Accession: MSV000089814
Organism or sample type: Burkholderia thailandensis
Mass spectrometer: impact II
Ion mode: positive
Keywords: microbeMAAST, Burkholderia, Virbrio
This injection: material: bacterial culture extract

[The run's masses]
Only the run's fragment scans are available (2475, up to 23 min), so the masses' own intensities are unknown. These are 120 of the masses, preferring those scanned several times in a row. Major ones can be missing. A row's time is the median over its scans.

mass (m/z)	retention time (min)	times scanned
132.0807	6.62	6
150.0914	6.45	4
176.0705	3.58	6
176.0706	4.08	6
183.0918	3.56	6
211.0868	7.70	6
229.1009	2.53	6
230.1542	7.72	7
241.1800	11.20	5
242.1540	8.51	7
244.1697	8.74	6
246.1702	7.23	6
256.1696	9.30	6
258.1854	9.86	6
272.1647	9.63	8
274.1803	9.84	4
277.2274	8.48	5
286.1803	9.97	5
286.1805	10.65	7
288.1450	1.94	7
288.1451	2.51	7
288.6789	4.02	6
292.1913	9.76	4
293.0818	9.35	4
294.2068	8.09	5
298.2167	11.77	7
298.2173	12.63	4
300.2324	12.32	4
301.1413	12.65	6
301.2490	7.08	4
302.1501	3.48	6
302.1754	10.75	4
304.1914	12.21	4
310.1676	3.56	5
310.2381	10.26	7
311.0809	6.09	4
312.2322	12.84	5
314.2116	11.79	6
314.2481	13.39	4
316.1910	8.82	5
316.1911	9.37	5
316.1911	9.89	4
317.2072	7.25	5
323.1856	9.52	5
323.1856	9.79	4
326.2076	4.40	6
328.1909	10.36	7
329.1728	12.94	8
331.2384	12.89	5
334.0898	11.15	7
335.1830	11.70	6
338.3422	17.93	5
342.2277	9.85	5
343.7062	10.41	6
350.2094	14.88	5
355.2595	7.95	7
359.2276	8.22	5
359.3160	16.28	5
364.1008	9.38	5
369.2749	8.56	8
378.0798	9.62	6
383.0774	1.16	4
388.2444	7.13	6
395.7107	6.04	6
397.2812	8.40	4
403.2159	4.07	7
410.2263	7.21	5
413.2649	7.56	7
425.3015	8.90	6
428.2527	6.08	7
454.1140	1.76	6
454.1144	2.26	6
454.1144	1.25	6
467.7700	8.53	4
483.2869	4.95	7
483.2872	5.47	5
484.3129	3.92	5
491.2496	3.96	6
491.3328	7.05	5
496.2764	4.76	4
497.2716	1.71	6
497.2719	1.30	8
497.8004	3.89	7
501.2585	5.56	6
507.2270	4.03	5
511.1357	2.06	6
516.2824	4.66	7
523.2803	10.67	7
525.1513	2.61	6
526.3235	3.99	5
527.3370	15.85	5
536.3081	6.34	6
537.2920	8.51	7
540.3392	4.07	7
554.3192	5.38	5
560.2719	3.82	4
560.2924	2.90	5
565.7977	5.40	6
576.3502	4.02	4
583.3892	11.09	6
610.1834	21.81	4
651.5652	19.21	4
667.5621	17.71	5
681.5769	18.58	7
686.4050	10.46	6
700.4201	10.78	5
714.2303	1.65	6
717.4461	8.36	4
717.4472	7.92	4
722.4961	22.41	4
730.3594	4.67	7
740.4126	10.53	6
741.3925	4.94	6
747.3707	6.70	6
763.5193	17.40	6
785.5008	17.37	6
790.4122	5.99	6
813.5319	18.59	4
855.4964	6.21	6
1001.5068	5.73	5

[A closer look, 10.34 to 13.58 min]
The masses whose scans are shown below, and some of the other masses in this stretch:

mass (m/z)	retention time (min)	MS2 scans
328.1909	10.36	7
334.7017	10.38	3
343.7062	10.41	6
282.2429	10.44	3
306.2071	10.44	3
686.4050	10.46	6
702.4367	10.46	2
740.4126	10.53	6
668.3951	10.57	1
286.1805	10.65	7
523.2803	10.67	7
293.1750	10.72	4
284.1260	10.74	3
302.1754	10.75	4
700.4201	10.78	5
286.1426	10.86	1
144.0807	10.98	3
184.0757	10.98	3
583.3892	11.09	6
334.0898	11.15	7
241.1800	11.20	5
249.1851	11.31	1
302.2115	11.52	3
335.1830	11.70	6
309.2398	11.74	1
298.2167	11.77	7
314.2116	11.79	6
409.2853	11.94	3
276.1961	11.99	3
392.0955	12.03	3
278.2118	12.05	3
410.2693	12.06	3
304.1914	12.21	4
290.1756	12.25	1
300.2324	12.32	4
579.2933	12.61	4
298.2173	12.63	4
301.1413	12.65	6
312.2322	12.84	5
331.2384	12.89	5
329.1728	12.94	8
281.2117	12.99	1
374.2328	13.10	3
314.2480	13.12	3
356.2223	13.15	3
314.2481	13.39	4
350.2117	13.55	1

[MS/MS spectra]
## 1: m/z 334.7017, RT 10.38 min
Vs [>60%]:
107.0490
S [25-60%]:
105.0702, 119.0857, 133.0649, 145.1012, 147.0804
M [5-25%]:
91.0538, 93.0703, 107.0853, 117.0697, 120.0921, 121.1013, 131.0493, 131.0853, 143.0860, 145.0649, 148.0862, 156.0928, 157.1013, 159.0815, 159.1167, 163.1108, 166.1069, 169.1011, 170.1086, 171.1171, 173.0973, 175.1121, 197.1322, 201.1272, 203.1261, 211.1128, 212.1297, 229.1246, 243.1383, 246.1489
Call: Fragments with one fitting formula: 131.0853 C10H11+, 121.1013 C9H13+, 119.0857 C9H11+, 117.0697 C9H9+, 107.0853 C8H11+, 107.0490 C7H7O+, 105.0702 C8H9+, 93.0703 C7H9+, 91.0538 C7H7+.

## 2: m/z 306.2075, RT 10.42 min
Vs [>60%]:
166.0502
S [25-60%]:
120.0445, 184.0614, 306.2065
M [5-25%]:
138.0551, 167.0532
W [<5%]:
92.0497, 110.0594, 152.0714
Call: Best ion formula, uncertain: C18H28NO3+. Confidence 0.76.
Annotated peaks:
- 92.0497 C6H6N+
- 110.0594 C6H8NO+
- 120.0445 C7H6NO+
- 138.0551 C7H8NO2+
- 166.0502 C8H8NO3+
- 306.2065 C18H28NO3+ precursor

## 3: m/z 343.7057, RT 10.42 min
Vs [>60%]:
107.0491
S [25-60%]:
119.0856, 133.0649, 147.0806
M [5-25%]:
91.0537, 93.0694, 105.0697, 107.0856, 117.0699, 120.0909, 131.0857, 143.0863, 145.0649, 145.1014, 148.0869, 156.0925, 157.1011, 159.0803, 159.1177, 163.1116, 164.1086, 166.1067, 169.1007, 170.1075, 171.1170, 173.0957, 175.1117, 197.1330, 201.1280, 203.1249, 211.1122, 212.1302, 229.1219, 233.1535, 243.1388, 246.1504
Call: Fragments with one fitting formula: 131.0857 C10H11+, 119.0856 C9H11+, 117.0699 C9H9+, 107.0856 C8H11+, 107.0491 C7H7O+, 105.0697 C8H9+, 93.0694 C7H9+, 91.0537 C7H7+.

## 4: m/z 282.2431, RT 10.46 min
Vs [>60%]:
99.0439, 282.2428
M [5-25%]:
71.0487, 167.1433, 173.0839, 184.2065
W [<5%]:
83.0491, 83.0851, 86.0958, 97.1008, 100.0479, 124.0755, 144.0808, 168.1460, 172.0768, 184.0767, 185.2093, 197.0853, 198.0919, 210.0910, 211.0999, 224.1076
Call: Best ion formula, uncertain: C17H32NO2+. Confidence 0.87.
Annotated peaks:
- 71.0487 C4H7O+
- 83.0491 C5H7O+
- 83.0851 C6H11+
- 97.1008 C7H13+
- 99.0439 C5H7O2+
- 167.1433 C11H19O+
- 184.2065 C12H26N+
- 282.2428 C17H32NO2+ precursor

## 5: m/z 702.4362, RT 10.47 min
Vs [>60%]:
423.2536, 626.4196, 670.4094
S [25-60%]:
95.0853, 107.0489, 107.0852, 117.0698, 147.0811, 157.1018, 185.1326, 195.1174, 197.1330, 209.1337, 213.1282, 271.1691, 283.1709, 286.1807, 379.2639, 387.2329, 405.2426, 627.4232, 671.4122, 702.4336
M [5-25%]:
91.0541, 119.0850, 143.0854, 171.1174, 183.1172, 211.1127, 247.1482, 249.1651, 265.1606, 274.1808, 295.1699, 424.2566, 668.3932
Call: Mass differences fit CH4O to 670.4094. Fragments with one fitting formula: 171.1174 C13H15+, 143.0854 C11H11+, 119.0850 C9H11+, 117.0698 C9H9+, 107.0852 C8H11+, 107.0489 C7H7O+, 95.0853 C7H11+, 91.0541 C7H7+.

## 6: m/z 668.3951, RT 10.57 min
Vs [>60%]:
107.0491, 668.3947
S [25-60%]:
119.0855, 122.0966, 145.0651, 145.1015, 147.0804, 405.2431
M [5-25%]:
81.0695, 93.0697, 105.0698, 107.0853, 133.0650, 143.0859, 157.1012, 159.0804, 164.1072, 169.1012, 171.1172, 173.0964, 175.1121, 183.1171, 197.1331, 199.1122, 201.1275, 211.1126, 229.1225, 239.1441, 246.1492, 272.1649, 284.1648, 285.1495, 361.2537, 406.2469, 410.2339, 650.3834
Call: Mass differences fit H2O to 650.3834. Candidate ion formulas, none certain: C42H54NO6+ 0.72. If right, neutral C42H53NO6, [M+H]+. Assuming C42H54NO6+: assigned ions: 650.3834 C42H52NO5+, 410.2339 C25H32NO4+, 405.2431 C27H33O3+, 361.2537 C26H33O+, 285.1495 C18H21O3+, 284.1648 C18H22NO2+, 272.1649 C17H22NO2+, 246.1492 C15H20NO2+, 229.1225 C15H17O2+, 211.1126 C15H15O+, 201.1275 C14H17O+, 199.1122 C14H15O+, 197.1331 C15H17+, 183.1171 C14H15+, 175.1121 C12H15O+, 173.0964 C12H13O+, 171.1172 C13H15+, 169.1012 C13H13+, 164.1072 C10H14NO+, 159.0804 C11H11O+, 157.1012 C12H13+, 147.0804 C10H11O+, 145.1015 C11H13+, 145.0651 C10H9O+, 143.0859 C11H11+, 133.0650 C9H9O+, 122.0966 C8H12N+, 119.0855 C9H11+, 107.0853 C8H11+, 107.0491 C7H7O+, 105.0698 C8H9+, 93.0697 C7H9+, 81.0695 C6H9+.

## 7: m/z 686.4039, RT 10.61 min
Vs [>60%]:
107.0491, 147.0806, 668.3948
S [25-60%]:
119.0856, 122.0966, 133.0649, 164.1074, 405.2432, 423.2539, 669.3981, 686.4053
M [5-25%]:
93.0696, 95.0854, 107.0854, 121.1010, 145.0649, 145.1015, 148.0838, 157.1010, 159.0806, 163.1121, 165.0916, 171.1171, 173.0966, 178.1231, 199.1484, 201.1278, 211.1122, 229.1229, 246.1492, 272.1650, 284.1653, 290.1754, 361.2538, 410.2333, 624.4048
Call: Mass differences fit H2O to 668.3948. Fragments with one fitting formula: 171.1171 C13H15+, 165.0916 C10H13O2+, 164.1074 C10H14NO+, 163.1121 C11H15O+, 157.1010 C12H13+, 145.1015 C11H13+, 122.0966 C8H12N+, 121.1010 C9H13+, 119.0856 C9H11+, 107.0854 C8H11+, 107.0491 C7H7O+, 95.0854 C7H11+, 93.0696 C7H9+. Candidate ion formulas, none certain: C42H56NO7+ 0.43.

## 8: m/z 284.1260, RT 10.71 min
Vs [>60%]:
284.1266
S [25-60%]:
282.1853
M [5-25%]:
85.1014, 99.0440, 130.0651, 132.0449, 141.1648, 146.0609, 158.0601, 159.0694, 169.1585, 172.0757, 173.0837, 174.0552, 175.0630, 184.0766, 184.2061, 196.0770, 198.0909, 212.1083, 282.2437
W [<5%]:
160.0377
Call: Reads as calcium adduct ion (CaC8H24N2O6+). Confidence 0.52.

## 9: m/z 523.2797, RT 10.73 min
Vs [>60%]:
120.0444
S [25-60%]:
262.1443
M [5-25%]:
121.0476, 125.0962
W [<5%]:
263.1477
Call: Best ion formula, uncertain: C30H39N2O6+. Confidence 0.80.
Annotated peaks:
- 120.0444 C7H6NO+
- 125.0962 C8H13O+
- 262.1443 C15H20NO3+

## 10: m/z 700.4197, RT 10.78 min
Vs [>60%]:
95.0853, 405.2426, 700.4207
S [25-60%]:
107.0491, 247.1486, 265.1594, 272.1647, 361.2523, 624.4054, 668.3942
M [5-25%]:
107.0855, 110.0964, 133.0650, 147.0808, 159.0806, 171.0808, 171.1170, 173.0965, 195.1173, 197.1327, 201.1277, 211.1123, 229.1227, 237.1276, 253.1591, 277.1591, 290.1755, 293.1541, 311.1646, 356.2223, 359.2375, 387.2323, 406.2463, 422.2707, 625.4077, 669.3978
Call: Mass differences fit CH4O to 668.3942. Fragments with one fitting formula: 171.1170 C13H15+, 110.0964 C7H12N+, 107.0855 C8H11+, 107.0491 C7H7O+, 95.0853 C7H11+. Candidate ion formulas, none certain: C43H58NO7+ 0.09.

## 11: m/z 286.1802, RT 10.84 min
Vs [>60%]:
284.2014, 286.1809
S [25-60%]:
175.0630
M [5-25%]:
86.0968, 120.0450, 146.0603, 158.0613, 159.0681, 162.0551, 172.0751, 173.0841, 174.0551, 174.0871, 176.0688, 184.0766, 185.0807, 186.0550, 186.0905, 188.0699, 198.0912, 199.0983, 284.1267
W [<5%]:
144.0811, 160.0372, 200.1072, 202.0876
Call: Fragments with one fitting formula: 144.0811 C10H10N+, 86.0968 C5H12N+.

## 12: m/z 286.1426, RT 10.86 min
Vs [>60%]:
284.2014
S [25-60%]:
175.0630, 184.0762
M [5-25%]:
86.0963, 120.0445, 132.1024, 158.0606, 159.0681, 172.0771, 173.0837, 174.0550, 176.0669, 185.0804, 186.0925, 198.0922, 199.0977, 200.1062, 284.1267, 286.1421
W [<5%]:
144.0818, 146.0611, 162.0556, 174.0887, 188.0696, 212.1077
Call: Fragments with one fitting formula: 132.1024 C6H14NO2+, 86.0963 C5H12N+.

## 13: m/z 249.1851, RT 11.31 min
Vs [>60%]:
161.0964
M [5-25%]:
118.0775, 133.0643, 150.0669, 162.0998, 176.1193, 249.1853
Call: Ion C16H25O2+, likely [M+H]+ of C16H24O2; structure open. Confidence 0.89.
Annotated peaks:
- 133.0643 C9H9O+
- 161.0964 C11H13O+
- 249.1853 C16H25O2+ precursor

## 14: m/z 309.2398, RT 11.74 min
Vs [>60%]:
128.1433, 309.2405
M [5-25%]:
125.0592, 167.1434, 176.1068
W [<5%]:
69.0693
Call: Fragments with one fitting formula: 128.1433 C8H18N+.

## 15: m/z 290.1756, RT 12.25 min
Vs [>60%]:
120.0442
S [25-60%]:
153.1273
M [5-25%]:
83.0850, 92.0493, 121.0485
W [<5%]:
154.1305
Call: Candidate ion formulas, none certain: C17H24NO3+ 0.70. If right, neutral C17H23NO3, [M+H]+. Assuming C17H24NO3+: fragments: 153.1273 C10H17O+, 120.0442 C7H6NO+, 92.0493 C6H6N+, 83.0850 C6H11+.

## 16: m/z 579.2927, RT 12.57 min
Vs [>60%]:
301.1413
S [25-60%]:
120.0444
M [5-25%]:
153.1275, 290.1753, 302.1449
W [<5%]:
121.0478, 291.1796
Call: Fragments with one fitting formula: 153.1275 C10H17O+.

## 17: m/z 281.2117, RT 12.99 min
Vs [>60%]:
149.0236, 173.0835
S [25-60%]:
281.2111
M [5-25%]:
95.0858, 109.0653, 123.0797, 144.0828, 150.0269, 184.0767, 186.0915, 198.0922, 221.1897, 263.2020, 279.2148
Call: Mass differences fit H2O to 263.2020, C2H4O2 to 221.1897. Fragments with one fitting formula: 109.0653 C7H9O+, 95.0858 C7H11+.

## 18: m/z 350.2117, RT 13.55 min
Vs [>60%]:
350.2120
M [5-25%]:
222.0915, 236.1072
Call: Best ion formula, uncertain: C23H28NO2+. This scan alone may not settle the call. Confidence 0.89.
Annotated peaks:
- 222.0915 C15H12NO+
- 236.1072 C16H14NO+
- 350.2120 C23H28NO2+ precursor
Ranked candidates for C23H27NO2 [M+H]+:
- Cc1cc2c([nH]c3ccccc32)c2c1OC(C)(C)C1CCC(C)(O)CC21 10%
- Murrayazolinine, Cc1cc2c([nH]c3ccccc32)c2c1OC1(C)CCC(C(C)(C)O)C2C1 4%
- CC12CCC3c4ccc(O)c(-c5ccncc5)c4CCC3C1CCC2O 4%
- other 82%

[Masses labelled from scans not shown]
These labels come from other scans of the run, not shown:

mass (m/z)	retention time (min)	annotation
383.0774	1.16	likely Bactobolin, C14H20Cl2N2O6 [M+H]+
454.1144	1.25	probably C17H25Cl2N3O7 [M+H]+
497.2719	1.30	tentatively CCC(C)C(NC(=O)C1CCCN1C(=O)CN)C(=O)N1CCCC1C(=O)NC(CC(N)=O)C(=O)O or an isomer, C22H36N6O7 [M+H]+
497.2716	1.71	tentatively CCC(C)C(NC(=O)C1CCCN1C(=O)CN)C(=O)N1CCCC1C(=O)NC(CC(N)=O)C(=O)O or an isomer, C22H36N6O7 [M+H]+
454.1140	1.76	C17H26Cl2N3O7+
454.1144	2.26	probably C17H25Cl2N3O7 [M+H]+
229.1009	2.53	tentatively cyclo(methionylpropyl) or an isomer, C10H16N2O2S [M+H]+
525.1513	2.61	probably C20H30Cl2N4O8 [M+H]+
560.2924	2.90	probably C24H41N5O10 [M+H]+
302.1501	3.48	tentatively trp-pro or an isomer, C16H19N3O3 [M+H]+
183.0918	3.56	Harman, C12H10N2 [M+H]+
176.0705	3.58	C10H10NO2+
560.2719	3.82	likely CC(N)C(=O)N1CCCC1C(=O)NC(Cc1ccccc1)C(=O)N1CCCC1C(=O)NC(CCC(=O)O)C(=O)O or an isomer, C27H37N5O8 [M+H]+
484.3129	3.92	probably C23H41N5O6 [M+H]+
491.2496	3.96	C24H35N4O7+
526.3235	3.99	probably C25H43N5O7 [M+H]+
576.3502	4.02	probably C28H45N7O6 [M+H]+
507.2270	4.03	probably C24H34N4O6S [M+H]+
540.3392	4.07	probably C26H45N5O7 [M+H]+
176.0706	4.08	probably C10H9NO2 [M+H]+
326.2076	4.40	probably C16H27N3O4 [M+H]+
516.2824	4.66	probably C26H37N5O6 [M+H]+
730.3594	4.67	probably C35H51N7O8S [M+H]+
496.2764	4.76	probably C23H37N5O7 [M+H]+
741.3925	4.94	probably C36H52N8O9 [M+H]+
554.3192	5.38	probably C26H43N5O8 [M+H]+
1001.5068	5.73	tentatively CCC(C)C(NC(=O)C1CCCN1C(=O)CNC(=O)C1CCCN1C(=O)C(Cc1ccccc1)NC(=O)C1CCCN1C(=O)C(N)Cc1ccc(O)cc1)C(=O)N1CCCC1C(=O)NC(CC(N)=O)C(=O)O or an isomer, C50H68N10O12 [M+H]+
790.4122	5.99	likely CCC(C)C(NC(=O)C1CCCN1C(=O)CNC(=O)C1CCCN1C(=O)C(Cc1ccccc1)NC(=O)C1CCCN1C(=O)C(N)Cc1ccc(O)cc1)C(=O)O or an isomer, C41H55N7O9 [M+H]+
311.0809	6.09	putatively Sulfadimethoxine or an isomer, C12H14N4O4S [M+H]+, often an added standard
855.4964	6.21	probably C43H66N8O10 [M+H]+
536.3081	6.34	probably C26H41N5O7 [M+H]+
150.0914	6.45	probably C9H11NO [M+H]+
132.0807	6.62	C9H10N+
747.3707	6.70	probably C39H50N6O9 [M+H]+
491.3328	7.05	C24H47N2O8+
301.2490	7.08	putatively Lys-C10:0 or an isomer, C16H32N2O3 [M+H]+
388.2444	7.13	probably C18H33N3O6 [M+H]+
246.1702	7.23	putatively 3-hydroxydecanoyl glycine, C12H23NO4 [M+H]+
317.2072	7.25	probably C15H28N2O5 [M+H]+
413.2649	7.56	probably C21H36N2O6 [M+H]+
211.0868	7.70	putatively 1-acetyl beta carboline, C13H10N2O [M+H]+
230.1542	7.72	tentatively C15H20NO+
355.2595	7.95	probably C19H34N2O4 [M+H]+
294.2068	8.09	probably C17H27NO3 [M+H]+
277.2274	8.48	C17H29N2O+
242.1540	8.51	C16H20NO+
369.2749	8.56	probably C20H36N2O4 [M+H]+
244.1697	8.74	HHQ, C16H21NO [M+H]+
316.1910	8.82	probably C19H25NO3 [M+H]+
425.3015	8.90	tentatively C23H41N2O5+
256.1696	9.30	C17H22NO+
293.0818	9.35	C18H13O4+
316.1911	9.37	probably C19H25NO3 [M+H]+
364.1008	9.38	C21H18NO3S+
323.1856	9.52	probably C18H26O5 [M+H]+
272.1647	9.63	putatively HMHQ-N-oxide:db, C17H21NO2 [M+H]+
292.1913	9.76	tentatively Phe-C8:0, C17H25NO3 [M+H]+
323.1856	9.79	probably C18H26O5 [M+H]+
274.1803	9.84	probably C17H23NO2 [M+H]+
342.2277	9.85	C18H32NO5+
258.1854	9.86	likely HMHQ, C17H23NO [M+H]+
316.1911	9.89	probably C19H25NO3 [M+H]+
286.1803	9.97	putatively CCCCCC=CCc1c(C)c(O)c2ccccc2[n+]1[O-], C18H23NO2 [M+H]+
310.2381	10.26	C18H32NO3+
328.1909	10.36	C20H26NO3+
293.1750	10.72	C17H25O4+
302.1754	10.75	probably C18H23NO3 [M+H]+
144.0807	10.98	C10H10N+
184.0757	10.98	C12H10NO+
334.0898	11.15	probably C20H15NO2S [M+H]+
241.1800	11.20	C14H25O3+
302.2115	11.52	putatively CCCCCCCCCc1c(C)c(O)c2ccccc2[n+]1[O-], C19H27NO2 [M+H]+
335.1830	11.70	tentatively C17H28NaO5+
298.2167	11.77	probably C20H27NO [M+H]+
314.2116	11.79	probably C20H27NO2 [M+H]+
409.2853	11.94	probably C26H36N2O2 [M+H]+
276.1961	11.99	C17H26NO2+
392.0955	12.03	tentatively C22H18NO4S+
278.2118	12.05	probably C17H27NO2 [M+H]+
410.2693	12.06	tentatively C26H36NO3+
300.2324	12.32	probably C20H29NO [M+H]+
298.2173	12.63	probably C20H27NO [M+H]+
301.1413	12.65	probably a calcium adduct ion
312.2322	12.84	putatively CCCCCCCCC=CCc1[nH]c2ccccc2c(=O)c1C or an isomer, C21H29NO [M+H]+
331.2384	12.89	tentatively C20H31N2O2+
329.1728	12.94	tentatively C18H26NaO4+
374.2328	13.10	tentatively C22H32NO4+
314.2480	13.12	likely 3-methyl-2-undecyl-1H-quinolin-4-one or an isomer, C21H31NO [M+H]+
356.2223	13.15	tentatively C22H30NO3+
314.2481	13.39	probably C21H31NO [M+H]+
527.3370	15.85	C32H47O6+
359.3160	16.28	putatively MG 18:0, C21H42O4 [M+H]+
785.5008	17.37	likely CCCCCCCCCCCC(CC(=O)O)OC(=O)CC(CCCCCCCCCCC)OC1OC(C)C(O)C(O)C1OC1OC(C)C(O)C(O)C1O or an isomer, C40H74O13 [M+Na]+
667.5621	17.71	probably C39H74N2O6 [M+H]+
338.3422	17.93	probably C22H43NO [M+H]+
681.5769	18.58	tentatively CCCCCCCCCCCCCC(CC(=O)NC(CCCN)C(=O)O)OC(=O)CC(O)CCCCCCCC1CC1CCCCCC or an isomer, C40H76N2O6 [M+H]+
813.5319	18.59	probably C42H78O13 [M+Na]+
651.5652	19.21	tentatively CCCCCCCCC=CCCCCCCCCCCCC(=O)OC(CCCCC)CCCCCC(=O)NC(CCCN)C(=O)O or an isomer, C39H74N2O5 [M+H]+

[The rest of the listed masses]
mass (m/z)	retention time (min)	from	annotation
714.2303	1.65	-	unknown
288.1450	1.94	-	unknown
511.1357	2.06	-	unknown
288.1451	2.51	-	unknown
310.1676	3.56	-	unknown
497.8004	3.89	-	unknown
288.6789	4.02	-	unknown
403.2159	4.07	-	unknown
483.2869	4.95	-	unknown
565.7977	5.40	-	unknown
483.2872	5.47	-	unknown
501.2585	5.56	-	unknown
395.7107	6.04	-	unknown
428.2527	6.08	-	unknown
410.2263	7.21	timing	probably [M+Na]+ of the molecule that gives 388.2444 (C18H33N3O6)
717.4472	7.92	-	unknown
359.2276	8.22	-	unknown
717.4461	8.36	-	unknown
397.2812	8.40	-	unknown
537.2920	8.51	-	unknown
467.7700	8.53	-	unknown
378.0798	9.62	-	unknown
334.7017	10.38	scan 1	unknown
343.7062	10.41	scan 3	unknown
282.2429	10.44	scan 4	tentatively C17H32NO2+
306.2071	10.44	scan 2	tentatively C18H28NO3+
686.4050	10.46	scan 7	unknown
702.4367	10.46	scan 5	unknown
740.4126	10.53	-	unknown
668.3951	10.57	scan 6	unknown
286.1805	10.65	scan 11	unknown
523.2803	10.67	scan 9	tentatively C30H39N2O6+
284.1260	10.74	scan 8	probably a calcium adduct ion
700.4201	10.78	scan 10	unknown
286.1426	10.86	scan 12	unknown
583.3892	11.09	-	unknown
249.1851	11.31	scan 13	probably C16H24O2 [M+H]+
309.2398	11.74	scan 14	unknown
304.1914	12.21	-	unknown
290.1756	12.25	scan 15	unknown
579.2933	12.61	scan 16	unknown
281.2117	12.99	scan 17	unknown
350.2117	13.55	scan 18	tentatively C23H28NO2+
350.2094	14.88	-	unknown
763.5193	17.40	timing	probably [M+H]+ of the molecule that gives 785.5008 (C40H74O13)
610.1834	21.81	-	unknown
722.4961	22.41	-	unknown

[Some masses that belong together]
- At 7.13 min, 2 masses probably come from one molecule, C18H33N3O6: 388.2444 [M+H]+ and 410.2263 [M+Na]+.
- At 17.37 min, 2 masses probably come from one molecule, likely CCCCCCCCCCCC(CC(=O)O)OC(=O)CC(CCCCCCCCCCC)OC1OC(C)C(O)C(O)C1OC1OC(C)C(O)C(O)C1O or an isomer (C40H74O13): 785.5008 [M+Na]+ and 763.5193 [M+H]+.